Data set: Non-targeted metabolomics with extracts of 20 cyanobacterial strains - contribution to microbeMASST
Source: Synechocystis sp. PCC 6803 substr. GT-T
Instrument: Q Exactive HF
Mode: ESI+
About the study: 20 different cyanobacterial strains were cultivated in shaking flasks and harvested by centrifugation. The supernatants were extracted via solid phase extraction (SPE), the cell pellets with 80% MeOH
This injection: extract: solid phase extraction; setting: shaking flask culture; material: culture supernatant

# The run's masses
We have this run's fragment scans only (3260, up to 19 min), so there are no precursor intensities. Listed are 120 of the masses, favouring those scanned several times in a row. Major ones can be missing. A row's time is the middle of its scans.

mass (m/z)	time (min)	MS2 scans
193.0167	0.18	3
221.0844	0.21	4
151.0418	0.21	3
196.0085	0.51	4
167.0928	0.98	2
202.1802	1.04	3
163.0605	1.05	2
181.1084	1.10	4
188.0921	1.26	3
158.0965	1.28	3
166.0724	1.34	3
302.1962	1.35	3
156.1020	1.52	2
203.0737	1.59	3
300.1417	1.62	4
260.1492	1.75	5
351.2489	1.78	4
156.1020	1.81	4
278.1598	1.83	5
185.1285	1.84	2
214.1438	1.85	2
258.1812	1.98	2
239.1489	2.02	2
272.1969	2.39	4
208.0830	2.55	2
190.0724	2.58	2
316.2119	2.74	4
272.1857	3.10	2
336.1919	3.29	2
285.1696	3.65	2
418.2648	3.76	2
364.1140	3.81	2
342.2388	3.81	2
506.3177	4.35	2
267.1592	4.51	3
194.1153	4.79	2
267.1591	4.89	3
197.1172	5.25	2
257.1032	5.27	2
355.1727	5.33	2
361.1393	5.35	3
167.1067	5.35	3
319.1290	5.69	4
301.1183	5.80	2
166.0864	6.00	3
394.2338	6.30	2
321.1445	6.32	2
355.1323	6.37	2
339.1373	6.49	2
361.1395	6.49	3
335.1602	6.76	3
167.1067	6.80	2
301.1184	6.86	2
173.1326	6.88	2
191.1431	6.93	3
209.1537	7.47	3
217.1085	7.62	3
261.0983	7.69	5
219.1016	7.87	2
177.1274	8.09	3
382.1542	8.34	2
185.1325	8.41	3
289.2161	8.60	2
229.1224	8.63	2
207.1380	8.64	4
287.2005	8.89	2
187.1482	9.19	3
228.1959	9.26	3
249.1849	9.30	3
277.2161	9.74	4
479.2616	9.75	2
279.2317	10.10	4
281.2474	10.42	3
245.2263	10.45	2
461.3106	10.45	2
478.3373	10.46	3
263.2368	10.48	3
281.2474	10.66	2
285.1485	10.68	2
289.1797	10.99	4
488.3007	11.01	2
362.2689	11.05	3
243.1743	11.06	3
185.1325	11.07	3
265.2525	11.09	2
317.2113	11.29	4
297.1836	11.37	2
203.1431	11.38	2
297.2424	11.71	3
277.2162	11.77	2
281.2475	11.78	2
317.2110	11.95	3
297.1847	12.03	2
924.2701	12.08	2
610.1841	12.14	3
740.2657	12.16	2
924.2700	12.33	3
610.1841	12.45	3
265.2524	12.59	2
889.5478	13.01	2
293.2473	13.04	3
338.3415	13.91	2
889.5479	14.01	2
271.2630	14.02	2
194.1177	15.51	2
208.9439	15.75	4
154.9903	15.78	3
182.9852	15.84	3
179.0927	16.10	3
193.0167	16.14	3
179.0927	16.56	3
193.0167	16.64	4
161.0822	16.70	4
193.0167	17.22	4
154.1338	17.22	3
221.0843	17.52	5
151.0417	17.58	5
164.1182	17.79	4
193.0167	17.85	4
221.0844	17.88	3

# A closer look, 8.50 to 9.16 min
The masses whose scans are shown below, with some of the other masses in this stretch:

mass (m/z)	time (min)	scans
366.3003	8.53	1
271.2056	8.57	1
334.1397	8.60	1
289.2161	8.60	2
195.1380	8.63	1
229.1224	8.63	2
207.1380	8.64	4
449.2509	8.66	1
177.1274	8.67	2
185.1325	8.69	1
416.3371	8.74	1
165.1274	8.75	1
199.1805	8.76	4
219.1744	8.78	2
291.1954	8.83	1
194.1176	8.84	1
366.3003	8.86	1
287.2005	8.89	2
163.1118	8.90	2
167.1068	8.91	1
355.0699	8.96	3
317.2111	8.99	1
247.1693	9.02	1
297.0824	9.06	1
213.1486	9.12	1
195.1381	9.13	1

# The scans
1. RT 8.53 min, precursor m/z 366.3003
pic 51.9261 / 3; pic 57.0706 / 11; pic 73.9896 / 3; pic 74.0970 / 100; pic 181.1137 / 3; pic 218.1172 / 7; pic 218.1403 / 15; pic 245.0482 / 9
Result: Ion C22H40NO3+, likely [M+H]+ of C22H39NO3; structure open. Estimated probability 0.70.
Peak assignments:
  57.0706: C4H9+
  74.0970: C4H12N+

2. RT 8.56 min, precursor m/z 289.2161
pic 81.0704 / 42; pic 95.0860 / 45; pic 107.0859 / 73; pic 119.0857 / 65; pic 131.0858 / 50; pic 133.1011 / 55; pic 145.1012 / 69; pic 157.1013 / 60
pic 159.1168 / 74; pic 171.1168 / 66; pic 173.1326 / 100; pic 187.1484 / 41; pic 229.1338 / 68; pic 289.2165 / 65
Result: Ion C19H29O2+, likely [M+H]+ of C19H28O2; structure open. Estimated probability 0.77.
Peak assignments:
  81.0704: C6H9+
  95.0860: C7H11+
  107.0859: C8H11+
  119.0857: C9H11+
  131.0858: C10H11+
  133.1011: C10H13+
  145.1012: C11H13+
  157.1013: C12H13+
  159.1168: C12H15+
  171.1168: C13H15+
  173.1326: C13H17+
  187.1484: C14H19+
  289.2165: C19H29O2+ (precursor)

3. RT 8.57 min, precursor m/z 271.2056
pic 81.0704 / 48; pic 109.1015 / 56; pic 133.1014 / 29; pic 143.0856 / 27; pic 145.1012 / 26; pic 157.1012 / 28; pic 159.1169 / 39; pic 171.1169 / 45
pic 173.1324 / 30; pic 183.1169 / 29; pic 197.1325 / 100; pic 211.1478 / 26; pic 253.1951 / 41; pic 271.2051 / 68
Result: Appears at about the same time as scan 2, and together they fit one molecule, C19H28O2, as [M+H]+ there and [M+H-H2O]+ here. So this ion is probably C19H27O+.
Peak assignments:
  81.0704: C6H9+
  109.1015: C8H13+
  133.1014: C10H13+
  143.0856: C11H11+
  145.1012: C11H13+
  157.1012: C12H13+
  159.1169: C12H15+
  171.1169: C13H15+
  173.1324: C13H17+ loss of C6H10O
  183.1169: C14H15+ loss of C5H12O
  197.1325: C15H17+ loss of C4H10O
  211.1478: C16H19+ loss of C3H8O
  253.1951: C19H25+ loss of H2O
  271.2051: C19H27O+ (precursor)

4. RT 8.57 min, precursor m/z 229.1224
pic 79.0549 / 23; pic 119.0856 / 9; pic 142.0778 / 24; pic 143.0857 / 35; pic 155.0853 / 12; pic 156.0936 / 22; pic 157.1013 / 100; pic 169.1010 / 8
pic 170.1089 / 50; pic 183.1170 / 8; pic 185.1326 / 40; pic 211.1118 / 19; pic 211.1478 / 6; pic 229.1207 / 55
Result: Precursor loses H2O to 211.1118, CO2 to 185.1326. Small ions: 157.1013 C12H13+, 143.0857 C11H11+, 119.0856 C9H11+, 79.0549 C6H7+. Formula: undetermined. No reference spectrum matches.

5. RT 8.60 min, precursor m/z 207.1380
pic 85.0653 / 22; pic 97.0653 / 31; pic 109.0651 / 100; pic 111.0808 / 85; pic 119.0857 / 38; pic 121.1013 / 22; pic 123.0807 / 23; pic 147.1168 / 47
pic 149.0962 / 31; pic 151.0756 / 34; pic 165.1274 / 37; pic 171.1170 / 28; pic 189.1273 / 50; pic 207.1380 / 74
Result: Composition C13H19O2+; not identified further. Estimated probability 1.00.
Peak assignments:
  85.0653: C5H9O+
  97.0653: C6H9O+
  109.0651: C7H9O+ loss of C6H10O
  111.0808: C7H11O+ loss of C6H8O
  119.0857: C9H11+ loss of C4H8O2
  121.1013: C9H13+ loss of C4H6O2
  123.0807: C8H11O+ loss of C5H8O
  147.1168: C11H15+ loss of C2H4O2
  149.0962: C10H13O+ loss of C3H6O
  151.0756: C9H11O2+ loss of C4H8
  165.1274: C11H17O+ loss of C2H2O
  171.1170: C13H15+ loss of 2 H2O
  189.1273: C13H17O+ loss of H2O
  207.1380: C13H19O2+ (precursor)
Candidates for C13H18O2 [M+H]+, with the chance of each:
  4-Oxo-b-ionone, CC(=O)C=CC1=C(C)C(=O)CCC1(C)C: 0.06
  CC1=CCC2(O1)C(C)=CC(=O)CC2(C)C: 0.04
  3,5,5-trimethyl-4-[(E)-3-oxobut-1-enyl]cyclohex-3-en-1-one, CC(=O)C=CC1=C(C)CC(=O)CC1(C)C: 0.04
  none of these: 0.86

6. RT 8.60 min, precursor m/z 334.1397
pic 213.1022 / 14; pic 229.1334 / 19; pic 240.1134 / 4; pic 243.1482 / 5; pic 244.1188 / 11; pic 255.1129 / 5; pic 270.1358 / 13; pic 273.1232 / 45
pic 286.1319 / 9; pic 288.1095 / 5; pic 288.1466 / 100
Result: Ion C16H20N3O5+, likely [M+H]+ of C16H19N3O5; structure open.

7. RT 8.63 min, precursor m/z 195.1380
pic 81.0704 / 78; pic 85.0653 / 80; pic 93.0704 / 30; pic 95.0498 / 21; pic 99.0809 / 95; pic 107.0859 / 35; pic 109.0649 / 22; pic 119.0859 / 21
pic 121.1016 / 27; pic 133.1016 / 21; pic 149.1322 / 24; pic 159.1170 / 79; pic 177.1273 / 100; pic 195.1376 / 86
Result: Composition C12H19O2+; not identified further. Estimated probability 1.00.
Peak assignments:
  81.0704: C6H9+
  85.0653: C5H9O+
  93.0704: C7H9+
  95.0498: C6H7O+
  99.0809: C6H11O+ loss of C6H8O
  107.0859: C8H11+ loss of C4H8O2
  109.0649: C7H9O+ loss of C5H10O
  119.0859: C9H11+ loss of C3H8O2
  121.1016: C9H13+ loss of C3H6O2
  133.1016: C10H13+ loss of C2H6O2
  149.1322: C11H17+ loss of CH2O2
  159.1170: C12H15+ loss of 2 H2O
  177.1273: C12H17O+ loss of H2O
  195.1376: C12H19O2+ (precursor)

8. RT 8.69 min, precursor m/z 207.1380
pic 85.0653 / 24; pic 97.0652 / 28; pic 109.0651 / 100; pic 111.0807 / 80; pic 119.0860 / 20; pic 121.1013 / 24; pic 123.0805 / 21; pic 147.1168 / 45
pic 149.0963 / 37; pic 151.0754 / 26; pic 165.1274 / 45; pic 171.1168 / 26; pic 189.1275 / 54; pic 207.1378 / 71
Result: Composition C13H19O2+; not identified further. Estimated probability 1.00.
Peak assignments:
  85.0653: C5H9O+
  97.0652: C6H9O+
  109.0651: C7H9O+ loss of C6H10O
  111.0807: C7H11O+ loss of C6H8O
  119.0860: C9H11+ loss of C4H8O2
  121.1013: C9H13+ loss of C4H6O2
  123.0805: C8H11O+ loss of C5H8O
  147.1168: C11H15+ loss of C2H4O2
  149.0963: C10H13O+ loss of C3H6O
  151.0754: C9H11O2+ loss of C4H8
  165.1274: C11H17O+ loss of C2H2O
  171.1168: C13H15+ loss of 2 H2O
  189.1275: C13H17O+ loss of H2O
  207.1378: C13H19O2+ (precursor)
Candidates for C13H18O2 [M+H]+, with the chance of each:
  4-Oxo-b-ionone, CC(=O)C=CC1=C(C)C(=O)CCC1(C)C: 0.06
  CC1=CCC2(O1)C(C)=CC(=O)CC2(C)C: 0.04
  3,5,5-trimethyl-4-[(E)-3-oxobut-1-enyl]cyclohex-3-en-1-one, CC(=O)C=CC1=C(C)CC(=O)CC1(C)C: 0.04
  none of these: 0.86

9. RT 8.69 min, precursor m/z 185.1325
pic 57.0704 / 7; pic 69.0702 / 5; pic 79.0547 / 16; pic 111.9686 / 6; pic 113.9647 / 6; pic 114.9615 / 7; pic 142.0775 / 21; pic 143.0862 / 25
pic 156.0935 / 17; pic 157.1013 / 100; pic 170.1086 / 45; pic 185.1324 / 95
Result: Composition C14H17+; not identified further. Estimated probability 1.00.
Peak assignments:
  57.0704: C4H9+
  69.0702: C5H9+
  79.0547: C6H7+
  142.0775: C11H10+•
  143.0862: C11H11+ loss of C3H6
  156.0935: C12H12+•
  157.1013: C12H13+ loss of C2H4
  170.1086: C13H14+•
  185.1324: C14H17+ (precursor)

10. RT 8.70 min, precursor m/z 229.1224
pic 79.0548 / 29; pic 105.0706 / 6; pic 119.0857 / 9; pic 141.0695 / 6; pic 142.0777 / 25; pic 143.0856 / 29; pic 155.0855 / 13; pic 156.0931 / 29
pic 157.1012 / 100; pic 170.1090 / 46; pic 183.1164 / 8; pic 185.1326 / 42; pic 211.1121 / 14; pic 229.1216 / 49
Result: Composition C15H17O2+; not identified further. Estimated probability 1.00.
Peak assignments:
  79.0548: C6H7+
  105.0706: C8H9+
  119.0857: C9H11+
  141.0695: C11H9+ loss of C4H8O2
  142.0777: C11H10+•
  143.0856: C11H11+ loss of C4H6O2
  155.0855: C12H11+ loss of C3H6O2
  156.0931: C12H12+•
  157.1012: C12H13+ loss of C3H4O2
  170.1090: C13H14+•
  183.1164: C14H15+ loss of CH2O2
  185.1326: C14H17+ loss of CO2
  211.1121: C15H15O+ loss of H2O
  229.1216: C15H17O2+ (precursor)

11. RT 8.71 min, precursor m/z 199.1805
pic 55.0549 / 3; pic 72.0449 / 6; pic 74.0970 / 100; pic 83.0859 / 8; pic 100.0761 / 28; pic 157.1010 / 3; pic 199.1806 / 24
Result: Ion C11H23N2O+, likely [M+H]+ of C11H22N2O; structure open. Estimated probability 0.96.
Peak assignments:
  72.0449: C3H6NO+
  74.0970: C4H12N+
  83.0859: C6H11+
  100.0761: C5H10NO+ loss of C6H13N
  199.1806: C11H23N2O+ (precursor)
Candidates for C11H22N2O [M+H]+, with the chance of each:
  3-cyclohexyl-1,1-diethylurea, CCN(CC)C(=O)NC1CCCCC1: 0.20
  none of these: 0.80

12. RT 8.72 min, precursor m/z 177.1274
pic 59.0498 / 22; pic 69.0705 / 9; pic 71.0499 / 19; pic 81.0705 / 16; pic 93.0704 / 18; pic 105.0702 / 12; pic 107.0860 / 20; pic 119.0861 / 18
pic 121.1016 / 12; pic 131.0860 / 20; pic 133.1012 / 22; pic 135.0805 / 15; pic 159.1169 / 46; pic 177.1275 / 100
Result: Composition C12H17O+; not identified further. Estimated probability 1.00.
Peak assignments:
  59.0498: C3H7O+
  69.0705: C5H9+
  71.0499: C4H7O+
  81.0705: C6H9+ loss of C6H8O
  93.0704: C7H9+ loss of C5H8O
  105.0702: C8H9+ loss of C4H8O
  107.0860: C8H11+ loss of C4H6O
  119.0861: C9H11+ loss of C3H6O
  121.1016: C9H13+ loss of C3H4O
  131.0860: C10H11+ loss of C2H6O
  133.1012: C10H13+ loss of C2H4O
  135.0805: C9H11O+ loss of C3H6
  159.1169: C12H15+ loss of H2O
  177.1275: C12H17O+ (precursor)

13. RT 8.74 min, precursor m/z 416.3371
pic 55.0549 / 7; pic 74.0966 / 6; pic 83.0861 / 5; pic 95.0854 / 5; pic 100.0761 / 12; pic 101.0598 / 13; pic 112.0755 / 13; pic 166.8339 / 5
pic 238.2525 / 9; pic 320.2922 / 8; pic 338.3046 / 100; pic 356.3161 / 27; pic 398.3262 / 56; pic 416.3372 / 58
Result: Ion C23H46NO5+, likely [M+H]+ of C23H45NO5; structure open.

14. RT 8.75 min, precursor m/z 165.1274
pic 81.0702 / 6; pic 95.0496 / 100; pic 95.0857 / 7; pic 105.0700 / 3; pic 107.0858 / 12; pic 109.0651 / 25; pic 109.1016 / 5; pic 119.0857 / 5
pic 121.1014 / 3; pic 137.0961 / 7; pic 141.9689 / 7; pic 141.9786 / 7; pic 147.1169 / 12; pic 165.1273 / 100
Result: Composition C11H17O+; not identified further. Estimated probability 1.00.
Peak assignments:
  81.0702: C6H9+ loss of C5H8O
  95.0496: C6H7O+ loss of C5H10
  95.0857: C7H11+ loss of C4H6O
  107.0858: C8H11+ loss of C3H6O
  109.0651: C7H9O+ loss of C4H8
  109.1016: C8H13+ loss of C3H4O
  119.0857: C9H11+ loss of C2H6O
  137.0961: C9H13O+ loss of C2H4
  147.1169: C11H15+ loss of H2O
  165.1273: C11H17O+ (precursor)

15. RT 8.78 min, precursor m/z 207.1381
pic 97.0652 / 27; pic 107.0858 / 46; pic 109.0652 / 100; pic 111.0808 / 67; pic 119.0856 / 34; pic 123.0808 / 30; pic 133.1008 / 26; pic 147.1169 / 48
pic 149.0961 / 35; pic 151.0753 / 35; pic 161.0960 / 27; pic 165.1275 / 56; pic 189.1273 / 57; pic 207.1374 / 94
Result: Composition C13H19O2+; not identified further. Estimated probability 1.00.
Peak assignments:
  97.0652: C6H9O+
  107.0858: C8H11+
  109.0652: C7H9O+ loss of C6H10O
  111.0808: C7H11O+ loss of C6H8O
  119.0856: C9H11+ loss of C4H8O2
  123.0808: C8H11O+ loss of C5H8O
  133.1008: C10H13+ loss of C3H6O2
  147.1169: C11H15+ loss of C2H4O2
  149.0961: C10H13O+ loss of C3H6O
  151.0753: C9H11O2+ loss of C4H8
  161.0960: C11H13O+ loss of C2H6O
  165.1275: C11H17O+ loss of C2H2O
  189.1273: C13H17O+ loss of H2O
  207.1374: C13H19O2+ (precursor)
Candidates for C13H18O2 [M+H]+, with the chance of each:
  4-Oxo-b-ionone, CC(=O)C=CC1=C(C)C(=O)CCC1(C)C: 0.06
  CC1=CCC2(O1)C(C)=CC(=O)CC2(C)C: 0.04
  3,5,5-trimethyl-4-[(E)-3-oxobut-1-enyl]cyclohex-3-en-1-one, CC(=O)C=CC1=C(C)CC(=O)CC1(C)C: 0.04
  none of these: 0.86

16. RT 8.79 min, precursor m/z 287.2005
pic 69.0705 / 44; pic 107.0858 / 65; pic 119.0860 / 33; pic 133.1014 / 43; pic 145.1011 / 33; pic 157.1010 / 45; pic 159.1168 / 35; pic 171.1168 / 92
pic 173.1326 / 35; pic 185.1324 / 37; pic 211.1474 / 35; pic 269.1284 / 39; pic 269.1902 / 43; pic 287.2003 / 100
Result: Composition C19H27O2+; not identified further. Estimated probability 1.00.
Peak assignments:
  69.0705: C5H9+
  107.0858: C8H11+
  119.0860: C9H11+
  133.1014: C10H13+
  145.1011: C11H13+
  157.1010: C12H13+
  159.1168: C12H15+
  171.1168: C13H15+
  173.1326: C13H17+
  185.1324: C14H17+
  269.1902: C19H25O+ loss of H2O
  287.2003: C19H27O2+ (precursor)

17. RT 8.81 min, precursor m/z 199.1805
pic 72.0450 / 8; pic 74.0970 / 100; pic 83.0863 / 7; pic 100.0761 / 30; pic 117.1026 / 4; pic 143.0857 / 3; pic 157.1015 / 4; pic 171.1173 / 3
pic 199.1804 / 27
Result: Ion C11H23N2O+, likely [M+H]+ of C11H22N2O; structure open. Estimated probability 0.96.
Peak assignments:
  72.0450: C3H6NO+
  74.0970: C4H12N+
  83.0863: C6H11+
  100.0761: C5H10NO+ loss of C6H13N
  199.1804: C11H23N2O+ (precursor)
Candidates for C11H22N2O [M+H]+, with the chance of each:
  3-cyclohexyl-1,1-diethylurea, CCN(CC)C(=O)NC1CCCCC1: 0.20
  none of these: 0.80

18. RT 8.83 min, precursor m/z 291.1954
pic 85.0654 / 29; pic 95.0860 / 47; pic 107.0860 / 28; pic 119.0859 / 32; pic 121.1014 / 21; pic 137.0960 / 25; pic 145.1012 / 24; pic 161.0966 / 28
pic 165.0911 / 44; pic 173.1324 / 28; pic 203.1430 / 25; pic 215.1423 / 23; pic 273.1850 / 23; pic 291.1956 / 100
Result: Composition C18H27O3+; not identified further. Estimated probability 0.99.
Peak assignments:
  85.0654: C5H9O+
  95.0860: C7H11+
  107.0860: C8H11+
  119.0859: C9H11+
  121.1014: C9H13+
  137.0960: C9H13O+
  145.1012: C11H13+
  161.0966: C11H13O+
  165.0911: C10H13O2+
  173.1324: C13H17+
  203.1430: C14H19O+ loss of C4H8O2
  273.1850: C18H25O2+ loss of H2O
  291.1956: C18H27O3+ (precursor)
Candidates for C18H26O3 [M+H]+, with the chance of each:
  15,16-bisnor-13-oxo-8(17),11Elabdadien-19-oic acid, C=C1CCC2C(C)(C(=O)O)CCCC2(C)C1C=CC(C)=O: 0.07
  CC(=O)C=CC=C(C)C=CC1=C(C)CC(O)CC1(C)CO: 0.04
  CC(=O)CCC=C(C)C=CC1=C(C)C(=O)CCC1(C)CO: 0.03
  none of these: 0.86

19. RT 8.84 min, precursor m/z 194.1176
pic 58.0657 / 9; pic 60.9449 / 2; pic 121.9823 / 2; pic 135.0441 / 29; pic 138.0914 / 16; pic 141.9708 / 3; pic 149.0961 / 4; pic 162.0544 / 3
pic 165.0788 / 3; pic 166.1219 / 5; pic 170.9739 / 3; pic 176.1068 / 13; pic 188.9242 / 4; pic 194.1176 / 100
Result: Composition C11H16NO2+; not identified further. Estimated probability 1.00.
Peak assignments:
  58.0657: C3H8N+
  135.0441: C8H7O2+ loss of C3H9N
  138.0914: C8H12NO+ loss of C3H4O
  149.0961: C10H13O+ loss of CH3NO
  176.1068: C11H14NO+ loss of H2O
  194.1176: C11H16NO2+ (precursor)

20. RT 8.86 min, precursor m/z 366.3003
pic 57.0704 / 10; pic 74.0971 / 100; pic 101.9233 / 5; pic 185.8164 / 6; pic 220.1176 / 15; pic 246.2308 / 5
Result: Composition C22H40NO3+; not identified further. Estimated probability 0.95.
Peak assignments:
  57.0704: C4H9+
  74.0971: C4H12N+

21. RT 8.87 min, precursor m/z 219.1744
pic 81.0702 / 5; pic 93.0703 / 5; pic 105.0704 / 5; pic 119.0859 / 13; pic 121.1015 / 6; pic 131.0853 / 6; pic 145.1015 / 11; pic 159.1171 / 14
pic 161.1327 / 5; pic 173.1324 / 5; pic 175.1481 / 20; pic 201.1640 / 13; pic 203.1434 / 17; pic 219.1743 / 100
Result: Composition C15H23O+; not identified further. Estimated probability 1.00.
Peak assignments:
  81.0702: C6H9+
  93.0703: C7H9+
  105.0704: C8H9+
  119.0859: C9H11+
  121.1015: C9H13+ loss of C6H10O
  131.0853: C10H11+ loss of C5H12O
  145.1015: C11H13+ loss of C4H10O
  159.1171: C12H15+ loss of C3H8O
  161.1327: C12H17+ loss of C3H6O
  173.1324: C13H17+ loss of C2H6O
  175.1481: C13H19+ loss of C2H4O
  201.1640: C15H21+ loss of H2O
  203.1434: C14H19O+ loss of CH4
  219.1743: C15H23O+ (precursor)

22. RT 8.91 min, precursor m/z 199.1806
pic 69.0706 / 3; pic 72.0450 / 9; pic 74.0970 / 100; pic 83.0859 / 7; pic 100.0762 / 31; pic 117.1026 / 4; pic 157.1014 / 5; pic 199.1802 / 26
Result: Ion C11H23N2O+, likely [M+H]+ of C11H22N2O; structure open. Estimated probability 0.96. Class: Organic carbonic acids and derivatives.
Peak assignments:
  72.0450: C3H6NO+
  74.0970: C4H12N+
  83.0859: C6H11+
  100.0762: C5H10NO+ loss of C6H13N
  199.1802: C11H23N2O+ (precursor)
Candidates for C11H22N2O [M+H]+, with the chance of each:
  3-cyclohexyl-1,1-diethylurea, CCN(CC)C(=O)NC1CCCCC1: 0.20
  none of these: 0.80

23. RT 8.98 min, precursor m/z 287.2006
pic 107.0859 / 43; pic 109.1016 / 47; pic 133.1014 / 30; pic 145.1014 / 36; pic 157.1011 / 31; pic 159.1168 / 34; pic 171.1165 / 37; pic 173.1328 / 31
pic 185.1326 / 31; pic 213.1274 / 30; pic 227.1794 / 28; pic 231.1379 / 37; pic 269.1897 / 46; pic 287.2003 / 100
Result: Composition C19H27O2+; not identified further. Estimated probability 1.00.
Peak assignments:
  107.0859: C8H11+
  109.1016: C8H13+
  133.1014: C10H13+
  145.1014: C11H13+
  157.1011: C12H13+
  159.1168: C12H15+
  171.1165: C13H15+
  173.1328: C13H17+
  185.1326: C14H17+
  213.1274: C15H17O+ loss of C4H10O
  227.1794: C17H23+ loss of C2H4O2
  231.1379: C15H19O2+ loss of C4H8
  269.1897: C19H25O+ loss of H2O
  287.2003: C19H27O2+ (precursor)

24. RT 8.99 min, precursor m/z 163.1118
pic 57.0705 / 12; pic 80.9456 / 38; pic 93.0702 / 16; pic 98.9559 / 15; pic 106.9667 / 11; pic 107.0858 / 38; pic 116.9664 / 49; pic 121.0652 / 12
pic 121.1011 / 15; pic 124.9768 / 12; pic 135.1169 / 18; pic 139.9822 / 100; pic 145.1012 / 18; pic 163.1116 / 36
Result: Ion formula probably C11H15O+. Much of the strong signal is not assigned to this ion.

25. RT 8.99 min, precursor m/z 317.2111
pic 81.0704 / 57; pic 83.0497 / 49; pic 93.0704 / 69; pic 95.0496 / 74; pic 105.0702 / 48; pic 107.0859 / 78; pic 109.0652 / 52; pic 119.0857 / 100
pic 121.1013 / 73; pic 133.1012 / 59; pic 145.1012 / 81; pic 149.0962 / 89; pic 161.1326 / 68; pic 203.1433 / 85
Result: Ion C20H29O3+, likely [M+H]+ of C20H28O3; structure open. Estimated probability 0.82.
Peak assignments:
  81.0704: C6H9+
  83.0497: C5H7O+
  93.0704: C7H9+
  95.0496: C6H7O+
  105.0702: C8H9+
  107.0859: C8H11+
  109.0652: C7H9O+
  119.0857: C9H11+
  121.1013: C9H13+
  133.1012: C10H13+
  145.1012: C11H13+
  149.0962: C10H13O+
  161.1326: C12H17+
  203.1433: C14H19O+
Candidates for C20H28O3 [M+H]+, with the chance of each:
  C=CC1(C)CC2CCC3C(C)(C(=O)O)CCCC3(C)C2=CC1=O: 0.09
  hydroxyretinoate, CC(C=CC1=C(C)C(O)CCC1(C)C)=CC=CC(C)=CC(=O)O: 0.06
  CC(C=CC1=C(C)C(=O)C(O)CC1(C)C)=CC=CC(C)=CCO: 0.03
  none of these: 0.82

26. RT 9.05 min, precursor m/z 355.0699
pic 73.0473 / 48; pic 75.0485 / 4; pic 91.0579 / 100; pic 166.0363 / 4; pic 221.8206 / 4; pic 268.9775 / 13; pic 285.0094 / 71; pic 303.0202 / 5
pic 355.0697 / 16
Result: Likely siloxane background ion. Estimated probability 0.95.

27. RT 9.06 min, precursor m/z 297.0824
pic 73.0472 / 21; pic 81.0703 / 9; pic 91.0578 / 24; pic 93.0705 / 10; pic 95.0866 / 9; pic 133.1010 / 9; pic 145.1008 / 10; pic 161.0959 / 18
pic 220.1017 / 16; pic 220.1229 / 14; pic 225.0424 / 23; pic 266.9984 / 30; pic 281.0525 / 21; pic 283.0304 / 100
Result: Reads as iron adduct ion (FeC10H25O4S+). Estimated probability 0.68.

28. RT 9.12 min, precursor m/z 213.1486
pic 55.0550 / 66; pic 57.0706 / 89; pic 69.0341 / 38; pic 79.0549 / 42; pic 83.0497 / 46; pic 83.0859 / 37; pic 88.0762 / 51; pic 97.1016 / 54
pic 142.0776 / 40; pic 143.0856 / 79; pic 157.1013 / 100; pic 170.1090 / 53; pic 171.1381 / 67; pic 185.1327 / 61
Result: Composition C12H21O3+; not identified further. Estimated probability 0.99.
Peak assignments:
  55.0550: C4H7+
  57.0706: C4H9+
  69.0341: C4H5O+
  79.0549: C6H7+
  83.0497: C5H7O+
  83.0859: C6H11+
  97.1016: C7H13+
  143.0856: C11H11+
  171.1381: C10H19O2+ loss of C2H2O

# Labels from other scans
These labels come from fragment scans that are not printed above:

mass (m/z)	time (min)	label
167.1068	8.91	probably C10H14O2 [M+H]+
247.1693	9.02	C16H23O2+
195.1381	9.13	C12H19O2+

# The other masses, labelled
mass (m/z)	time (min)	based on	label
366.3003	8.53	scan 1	probably C22H39NO3 [M+H]+
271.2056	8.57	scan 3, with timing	probably [M+H-H2O]+ of the molecule that gives 289.2161 (C19H28O2)
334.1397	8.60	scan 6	probably C16H19N3O5 [M+H]+
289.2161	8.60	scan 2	probably C19H28O2 [M+H]+
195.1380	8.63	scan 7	C12H19O2+
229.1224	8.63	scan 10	C15H17O2+
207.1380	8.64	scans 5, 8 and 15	C13H19O2+
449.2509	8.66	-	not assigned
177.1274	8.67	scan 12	C12H17O+
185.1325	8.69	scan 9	C14H17+
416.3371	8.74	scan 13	probably C23H45NO5 [M+H]+
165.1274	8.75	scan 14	C11H17O+
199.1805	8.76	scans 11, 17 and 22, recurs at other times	probably C11H22N2O [M+H]+ (perhaps background, or a peak's tail)
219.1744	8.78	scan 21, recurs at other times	C15H23O+ (perhaps background, or a peak's tail)
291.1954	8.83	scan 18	C18H27O3+
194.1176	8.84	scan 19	C11H16NO2+
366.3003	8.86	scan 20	C22H40NO3+
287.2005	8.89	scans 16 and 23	C19H27O2+
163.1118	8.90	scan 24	tentatively C11H15O+ (the spectrum may be mixed)
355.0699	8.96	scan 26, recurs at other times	probably a siloxane background ion (perhaps background, or a peak's tail)
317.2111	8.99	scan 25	probably C20H28O3 [M+H]+
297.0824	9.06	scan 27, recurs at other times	probably an iron adduct ion (perhaps background, or a peak's tail)
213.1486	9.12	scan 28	C12H21O3+

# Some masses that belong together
- At 8.60 min, 2 masses probably come from one molecule, C19H28O2: 289.2161 [M+H]+ and 271.2056 [M+H-H2O]+.